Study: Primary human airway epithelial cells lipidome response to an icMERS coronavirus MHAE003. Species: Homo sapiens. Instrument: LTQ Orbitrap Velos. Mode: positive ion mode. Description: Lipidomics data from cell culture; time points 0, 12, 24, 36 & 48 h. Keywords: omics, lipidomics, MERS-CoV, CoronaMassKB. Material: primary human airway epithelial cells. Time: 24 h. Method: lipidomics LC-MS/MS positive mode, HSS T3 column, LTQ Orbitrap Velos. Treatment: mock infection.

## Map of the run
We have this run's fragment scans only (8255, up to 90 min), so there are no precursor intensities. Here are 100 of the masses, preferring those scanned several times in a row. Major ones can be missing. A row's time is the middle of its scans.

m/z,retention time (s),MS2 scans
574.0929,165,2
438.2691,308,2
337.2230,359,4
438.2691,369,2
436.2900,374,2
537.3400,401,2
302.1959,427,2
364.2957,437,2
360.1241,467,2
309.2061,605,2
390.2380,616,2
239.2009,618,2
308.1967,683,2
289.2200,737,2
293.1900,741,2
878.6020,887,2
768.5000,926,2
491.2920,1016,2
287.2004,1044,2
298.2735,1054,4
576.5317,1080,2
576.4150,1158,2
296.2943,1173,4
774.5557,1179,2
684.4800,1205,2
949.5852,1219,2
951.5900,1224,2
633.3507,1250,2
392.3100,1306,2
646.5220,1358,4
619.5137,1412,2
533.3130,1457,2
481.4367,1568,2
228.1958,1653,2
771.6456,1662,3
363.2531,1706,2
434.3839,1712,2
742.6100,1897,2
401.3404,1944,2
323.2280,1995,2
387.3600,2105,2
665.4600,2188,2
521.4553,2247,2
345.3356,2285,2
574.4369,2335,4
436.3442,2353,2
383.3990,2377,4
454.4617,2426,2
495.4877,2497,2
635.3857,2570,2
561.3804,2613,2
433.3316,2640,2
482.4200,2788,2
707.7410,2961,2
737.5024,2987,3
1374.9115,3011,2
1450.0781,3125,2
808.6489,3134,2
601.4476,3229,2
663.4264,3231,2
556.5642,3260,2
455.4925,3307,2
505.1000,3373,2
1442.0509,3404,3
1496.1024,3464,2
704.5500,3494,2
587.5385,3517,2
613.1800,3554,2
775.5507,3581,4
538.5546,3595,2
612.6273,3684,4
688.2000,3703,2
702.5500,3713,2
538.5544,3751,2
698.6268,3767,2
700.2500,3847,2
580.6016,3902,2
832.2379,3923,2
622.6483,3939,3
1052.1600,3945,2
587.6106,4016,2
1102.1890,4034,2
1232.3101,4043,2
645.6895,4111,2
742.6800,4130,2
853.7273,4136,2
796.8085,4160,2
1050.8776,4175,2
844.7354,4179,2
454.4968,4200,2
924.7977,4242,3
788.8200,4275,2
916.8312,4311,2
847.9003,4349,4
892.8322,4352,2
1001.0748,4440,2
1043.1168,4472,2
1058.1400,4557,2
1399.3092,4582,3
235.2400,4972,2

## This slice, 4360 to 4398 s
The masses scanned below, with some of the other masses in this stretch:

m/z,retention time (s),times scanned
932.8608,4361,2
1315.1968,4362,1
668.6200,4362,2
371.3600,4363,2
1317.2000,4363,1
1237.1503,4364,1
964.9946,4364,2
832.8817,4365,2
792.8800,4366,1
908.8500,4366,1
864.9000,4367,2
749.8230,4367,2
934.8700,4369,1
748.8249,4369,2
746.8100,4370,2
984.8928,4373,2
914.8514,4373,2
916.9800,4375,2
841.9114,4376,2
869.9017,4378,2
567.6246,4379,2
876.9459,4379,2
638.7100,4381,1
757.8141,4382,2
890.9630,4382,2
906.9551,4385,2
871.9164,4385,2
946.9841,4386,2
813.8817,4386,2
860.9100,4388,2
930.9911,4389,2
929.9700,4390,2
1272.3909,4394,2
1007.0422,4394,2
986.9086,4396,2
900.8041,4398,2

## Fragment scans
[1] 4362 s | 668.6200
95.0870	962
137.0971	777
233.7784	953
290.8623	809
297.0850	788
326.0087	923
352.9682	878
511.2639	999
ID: Tentative composition C41H82NO5+.

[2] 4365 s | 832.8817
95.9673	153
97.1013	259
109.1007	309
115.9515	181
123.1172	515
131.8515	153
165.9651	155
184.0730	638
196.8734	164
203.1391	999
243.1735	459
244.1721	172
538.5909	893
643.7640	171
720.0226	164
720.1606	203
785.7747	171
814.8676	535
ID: Fragments with one fitting formula: 123.1172 C9H15+, 109.1007 C8H13+, 97.1013 C7H13+. Formula: undetermined. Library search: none.

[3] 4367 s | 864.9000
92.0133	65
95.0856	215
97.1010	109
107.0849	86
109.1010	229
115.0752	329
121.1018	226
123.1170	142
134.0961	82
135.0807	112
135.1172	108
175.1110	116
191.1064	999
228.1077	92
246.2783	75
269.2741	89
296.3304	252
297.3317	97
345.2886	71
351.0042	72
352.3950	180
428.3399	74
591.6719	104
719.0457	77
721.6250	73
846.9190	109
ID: Fragments with one fitting formula: 135.1172 C10H15+, 135.0807 C9H11O+, 134.0961 C9H12N+, 123.1170 C9H15+, 121.1018 C9H13+, 109.1010 C8H13+, 107.0849 C8H11+, 97.1010 C7H13+, 95.0856 C7H11+. Formula: undetermined. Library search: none.

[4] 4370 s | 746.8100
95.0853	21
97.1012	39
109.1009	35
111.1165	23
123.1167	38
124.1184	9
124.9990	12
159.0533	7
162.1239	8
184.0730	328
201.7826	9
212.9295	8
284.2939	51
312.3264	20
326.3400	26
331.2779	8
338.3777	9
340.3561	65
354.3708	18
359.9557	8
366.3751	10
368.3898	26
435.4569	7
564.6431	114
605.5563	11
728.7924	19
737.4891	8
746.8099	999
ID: Fragments with one fitting formula: 123.1167 C9H15+, 111.1165 C8H15+, 109.1009 C8H13+, 97.1012 C7H13+, 95.0853 C7H11+. Formula: undetermined. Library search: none.

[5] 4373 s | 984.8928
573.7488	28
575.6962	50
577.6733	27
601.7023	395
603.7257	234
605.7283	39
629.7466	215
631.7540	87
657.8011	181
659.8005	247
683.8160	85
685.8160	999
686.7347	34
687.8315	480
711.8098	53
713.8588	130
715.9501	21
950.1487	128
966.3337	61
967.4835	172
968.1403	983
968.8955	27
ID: Tentative composition C63H118NO6+.

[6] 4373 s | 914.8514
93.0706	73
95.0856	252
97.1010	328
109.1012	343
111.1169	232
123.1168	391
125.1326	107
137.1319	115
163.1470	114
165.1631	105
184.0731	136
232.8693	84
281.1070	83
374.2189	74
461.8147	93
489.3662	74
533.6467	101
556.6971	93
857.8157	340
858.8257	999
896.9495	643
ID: Tentative composition C59H112NO5+. This scan alone may not settle the call.
Peaks: 93.0706: C7H9+ | 95.0856: C7H11+ | 97.1010: C7H13+ | 109.1012: C8H13+ | 111.1169: C8H15+ | 123.1168: C9H15+ | 125.1326: C9H17+ | 137.1319: C10H17+ | 165.1631: C12H21+ | 857.8157: C56H107NO4+• | 858.8257: C56H108NO4+ loss of C3H4O

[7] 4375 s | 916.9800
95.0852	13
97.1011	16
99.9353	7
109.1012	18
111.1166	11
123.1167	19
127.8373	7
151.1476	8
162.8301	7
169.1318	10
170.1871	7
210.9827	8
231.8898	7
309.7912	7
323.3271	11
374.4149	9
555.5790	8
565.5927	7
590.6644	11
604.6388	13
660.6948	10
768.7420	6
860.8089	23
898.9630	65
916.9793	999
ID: Fragments with one fitting formula: 151.1476 C11H19+, 123.1167 C9H15+, 111.1166 C8H15+, 109.1012 C8H13+, 97.1011 C7H13+, 95.0852 C7H11+. Formula: undetermined. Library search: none.

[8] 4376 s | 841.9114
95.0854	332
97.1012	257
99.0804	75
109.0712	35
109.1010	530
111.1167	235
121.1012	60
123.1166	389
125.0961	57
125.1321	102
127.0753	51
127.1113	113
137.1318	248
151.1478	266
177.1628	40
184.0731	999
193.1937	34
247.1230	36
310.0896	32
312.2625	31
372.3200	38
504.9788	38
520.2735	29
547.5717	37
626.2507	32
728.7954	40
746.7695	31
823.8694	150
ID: Fragments with one fitting formula: 151.1478 C11H19+, 137.1318 C10H17+, 125.1321 C9H17+, 123.1166 C9H15+, 121.1012 C9H13+, 111.1167 C8H15+, 109.1010 C8H13+, 97.1012 C7H13+, 95.0854 C7H11+. Formula: undetermined. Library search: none.

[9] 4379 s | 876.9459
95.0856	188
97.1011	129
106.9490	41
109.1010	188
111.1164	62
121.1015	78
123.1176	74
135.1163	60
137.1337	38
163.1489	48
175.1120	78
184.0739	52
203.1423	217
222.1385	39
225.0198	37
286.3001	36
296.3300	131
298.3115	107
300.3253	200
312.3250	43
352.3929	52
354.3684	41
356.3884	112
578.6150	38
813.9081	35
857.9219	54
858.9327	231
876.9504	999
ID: Fragments with one fitting formula: 163.1489 C12H19+, 135.1163 C10H15+, 123.1176 C9H15+, 121.1015 C9H13+, 111.1164 C8H15+, 109.1010 C8H13+, 97.1011 C7H13+, 95.0856 C7H11+. Formula: undetermined. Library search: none.

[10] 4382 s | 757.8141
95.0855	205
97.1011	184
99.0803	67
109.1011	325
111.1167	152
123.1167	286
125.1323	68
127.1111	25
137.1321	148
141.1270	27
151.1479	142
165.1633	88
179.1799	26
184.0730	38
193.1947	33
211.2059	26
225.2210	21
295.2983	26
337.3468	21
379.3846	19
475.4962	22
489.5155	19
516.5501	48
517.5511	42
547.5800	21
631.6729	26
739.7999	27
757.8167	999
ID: Tentative formulas, best first: C53H105O+, score 0.78. Top candidate: [M+H]+ of C53H104O. Under C53H105O+: assigned product ions: 631.6729 C44H87O+, 547.5800 C38H75O+, 337.3468 C23H45O+, 295.2983 C20H39O+, 225.2210 C15H29O+, 211.2059 C14H27O+, 193.1947 C14H25+, 179.1799 C13H23+, 165.1633 C12H21+, 151.1479 C11H19+, 141.1270 C9H17O+, 137.1321 C10H17+, 127.1111 C8H15O+, 125.1323 C9H17+, 123.1167 C9H15+, 111.1167 C8H15+, 109.1011 C8H13+, 99.0803 C6H11O+, 97.1011 C7H13+, 95.0855 C7H11+. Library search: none.

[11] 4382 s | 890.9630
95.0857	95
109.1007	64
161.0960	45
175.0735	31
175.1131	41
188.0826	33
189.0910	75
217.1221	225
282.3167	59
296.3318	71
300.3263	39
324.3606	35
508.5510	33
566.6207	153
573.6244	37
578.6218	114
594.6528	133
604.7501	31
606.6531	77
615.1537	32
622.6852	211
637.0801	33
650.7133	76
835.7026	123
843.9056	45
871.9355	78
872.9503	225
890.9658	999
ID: Precursor loses H2O to 872.9503. Fragments with one fitting formula: 109.1007 C8H13+, 95.0857 C7H11+. Formula: undetermined. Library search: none.

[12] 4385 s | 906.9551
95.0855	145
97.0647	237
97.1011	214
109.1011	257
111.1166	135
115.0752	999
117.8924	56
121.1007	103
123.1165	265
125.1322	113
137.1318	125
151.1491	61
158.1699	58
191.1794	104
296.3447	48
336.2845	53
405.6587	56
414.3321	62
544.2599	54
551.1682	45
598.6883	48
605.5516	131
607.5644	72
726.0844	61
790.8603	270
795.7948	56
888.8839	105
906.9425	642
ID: Fragments with one fitting formula: 137.1318 C10H17+, 125.1322 C9H17+, 123.1165 C9H15+, 121.1007 C9H13+, 111.1166 C8H15+, 109.1011 C8H13+, 97.1011 C7H13+, 95.0855 C7H11+. Formula: undetermined. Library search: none.

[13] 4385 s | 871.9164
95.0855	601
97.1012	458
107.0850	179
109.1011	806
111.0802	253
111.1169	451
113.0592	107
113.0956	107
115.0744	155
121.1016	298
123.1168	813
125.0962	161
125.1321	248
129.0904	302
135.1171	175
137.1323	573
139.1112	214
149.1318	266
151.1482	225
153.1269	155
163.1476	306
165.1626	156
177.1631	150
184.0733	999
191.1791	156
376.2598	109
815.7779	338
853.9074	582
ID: Precursor loses H2O to 853.9074. Fragments with one fitting formula: 163.1476 C12H19+, 151.1482 C11H19+, 149.1318 C11H17+, 137.1323 C10H17+, 135.1171 C10H15+, 125.1321 C9H17+, 123.1168 C9H15+, 121.1016 C9H13+, 111.1169 C8H15+, 109.1011 C8H13+, 107.0850 C8H11+, 97.1012 C7H13+, 95.0855 C7H11+. Formula: undetermined. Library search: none.

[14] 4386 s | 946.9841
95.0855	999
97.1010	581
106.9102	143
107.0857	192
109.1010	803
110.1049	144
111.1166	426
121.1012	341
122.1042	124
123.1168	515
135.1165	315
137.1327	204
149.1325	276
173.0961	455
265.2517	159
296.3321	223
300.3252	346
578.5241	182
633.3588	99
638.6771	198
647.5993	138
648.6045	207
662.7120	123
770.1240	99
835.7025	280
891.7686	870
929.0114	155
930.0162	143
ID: Fragments with one fitting formula: 149.1325 C11H17+, 137.1327 C10H17+, 135.1165 C10H15+, 123.1168 C9H15+, 121.1012 C9H13+, 111.1166 C8H15+, 109.1010 C8H13+, 107.0857 C8H11+, 97.1010 C7H13+, 95.0855 C7H11+. Formula: undetermined. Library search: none.

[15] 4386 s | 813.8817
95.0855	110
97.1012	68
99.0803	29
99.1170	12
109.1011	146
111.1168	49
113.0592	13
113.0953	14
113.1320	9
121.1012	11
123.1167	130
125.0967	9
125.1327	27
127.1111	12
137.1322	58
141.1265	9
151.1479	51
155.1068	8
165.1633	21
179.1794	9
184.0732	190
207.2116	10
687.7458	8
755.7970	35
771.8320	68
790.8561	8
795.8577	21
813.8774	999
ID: Fragments with one fitting formula: 165.1633 C12H21+, 151.1479 C11H19+, 137.1322 C10H17+, 125.1327 C9H17+, 123.1167 C9H15+, 121.1012 C9H13+, 111.1168 C8H15+, 109.1011 C8H13+, 99.1170 C7H15+, 97.1012 C7H13+, 95.0855 C7H11+. Formula: undetermined. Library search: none.

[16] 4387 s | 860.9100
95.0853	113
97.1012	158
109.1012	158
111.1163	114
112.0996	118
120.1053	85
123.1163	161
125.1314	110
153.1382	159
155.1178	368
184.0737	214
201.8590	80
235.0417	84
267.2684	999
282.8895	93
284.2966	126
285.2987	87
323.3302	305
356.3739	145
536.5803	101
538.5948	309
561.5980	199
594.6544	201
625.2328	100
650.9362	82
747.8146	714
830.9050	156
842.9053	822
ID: Fragments with one fitting formula: 153.1382 C9H17N2+, 125.1314 C9H17+, 123.1163 C9H15+, 111.1163 C8H15+, 109.1012 C8H13+, 97.1012 C7H13+, 95.0853 C7H11+. Formula: undetermined. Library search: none.

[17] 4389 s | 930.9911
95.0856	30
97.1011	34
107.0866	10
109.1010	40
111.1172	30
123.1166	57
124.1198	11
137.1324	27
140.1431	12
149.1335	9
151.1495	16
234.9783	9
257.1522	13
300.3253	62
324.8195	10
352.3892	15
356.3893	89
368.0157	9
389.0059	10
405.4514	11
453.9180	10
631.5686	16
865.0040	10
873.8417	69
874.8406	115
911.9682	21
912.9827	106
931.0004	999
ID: Precursor loses H2O to 912.9827. Fragments with one fitting formula: 140.1431 C9H18N+, 137.1324 C10H17+, 123.1166 C9H15+, 111.1172 C8H15+, 109.1010 C8H13+, 97.1011 C7H13+, 95.0856 C7H11+. Formula: undetermined. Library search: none.

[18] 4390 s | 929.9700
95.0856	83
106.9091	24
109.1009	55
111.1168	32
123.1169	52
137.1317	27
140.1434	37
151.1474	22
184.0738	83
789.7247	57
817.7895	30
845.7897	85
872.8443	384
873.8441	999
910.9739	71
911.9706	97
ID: Fragments with one fitting formula: 123.1169 C9H15+, 109.1009 C8H13+, 95.0856 C7H11+. Formula: undetermined. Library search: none.

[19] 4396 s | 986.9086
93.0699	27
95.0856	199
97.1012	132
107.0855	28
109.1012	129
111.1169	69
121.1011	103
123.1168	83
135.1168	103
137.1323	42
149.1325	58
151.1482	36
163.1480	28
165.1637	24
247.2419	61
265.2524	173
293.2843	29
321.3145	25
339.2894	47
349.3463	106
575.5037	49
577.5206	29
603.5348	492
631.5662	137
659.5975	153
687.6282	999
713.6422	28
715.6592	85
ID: [M+NH4]+ of TG 60:3, C63H116O6 (rule-based lipid annotation).
Peaks: 95.0856: C7H11+ | 97.1012: C7H13+ | 109.1012: C8H13+ | 111.1169: C8H15+ | 121.1011: C9H13+ | 123.1168: C9H15+ | 135.1168: C10H15+ | 137.1323: C10H17+ | 149.1325: C11H17+ | 247.2419: C18H31+ | 265.2524: C18H33O+ | 339.2894: C21H39O3+ | 349.3463: C24H45O+ | 575.5037: C37H67O4+ | 603.5348: C39H71O4+ | 631.5662: C41H75O4+ | 659.5975: C43H79O4+ | 687.6282: C45H83O4+ | 715.6592: C47H87O4+

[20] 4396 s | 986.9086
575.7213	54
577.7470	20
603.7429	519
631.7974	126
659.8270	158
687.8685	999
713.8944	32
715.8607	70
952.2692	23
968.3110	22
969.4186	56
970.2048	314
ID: Tentative composition C63H120NO6+.

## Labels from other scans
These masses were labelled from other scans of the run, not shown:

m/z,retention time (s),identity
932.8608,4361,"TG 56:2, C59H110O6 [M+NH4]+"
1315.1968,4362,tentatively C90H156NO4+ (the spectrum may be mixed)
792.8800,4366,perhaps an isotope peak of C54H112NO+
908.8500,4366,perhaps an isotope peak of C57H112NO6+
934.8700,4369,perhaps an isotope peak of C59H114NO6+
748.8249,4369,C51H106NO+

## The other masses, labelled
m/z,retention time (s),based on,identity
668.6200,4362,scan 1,tentatively C41H82NO5+
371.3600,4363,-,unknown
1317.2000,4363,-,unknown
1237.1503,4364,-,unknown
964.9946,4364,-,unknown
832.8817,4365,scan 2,unknown
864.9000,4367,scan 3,unknown
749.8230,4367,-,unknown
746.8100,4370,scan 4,unknown
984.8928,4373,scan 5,tentatively C63H118NO6+
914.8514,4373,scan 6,tentatively C59H112NO5+
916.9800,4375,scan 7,unknown
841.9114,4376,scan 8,unknown
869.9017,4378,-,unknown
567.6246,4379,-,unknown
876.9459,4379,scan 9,unknown
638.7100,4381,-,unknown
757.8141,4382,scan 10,unknown
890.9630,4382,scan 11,unknown
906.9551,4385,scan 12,unknown
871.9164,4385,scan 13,unknown
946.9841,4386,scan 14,unknown
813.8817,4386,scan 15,unknown
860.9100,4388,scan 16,unknown
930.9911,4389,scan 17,unknown
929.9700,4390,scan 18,unknown
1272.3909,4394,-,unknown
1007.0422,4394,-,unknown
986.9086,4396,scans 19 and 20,"TG 60:3, C63H116O6 [M+NH4]+"
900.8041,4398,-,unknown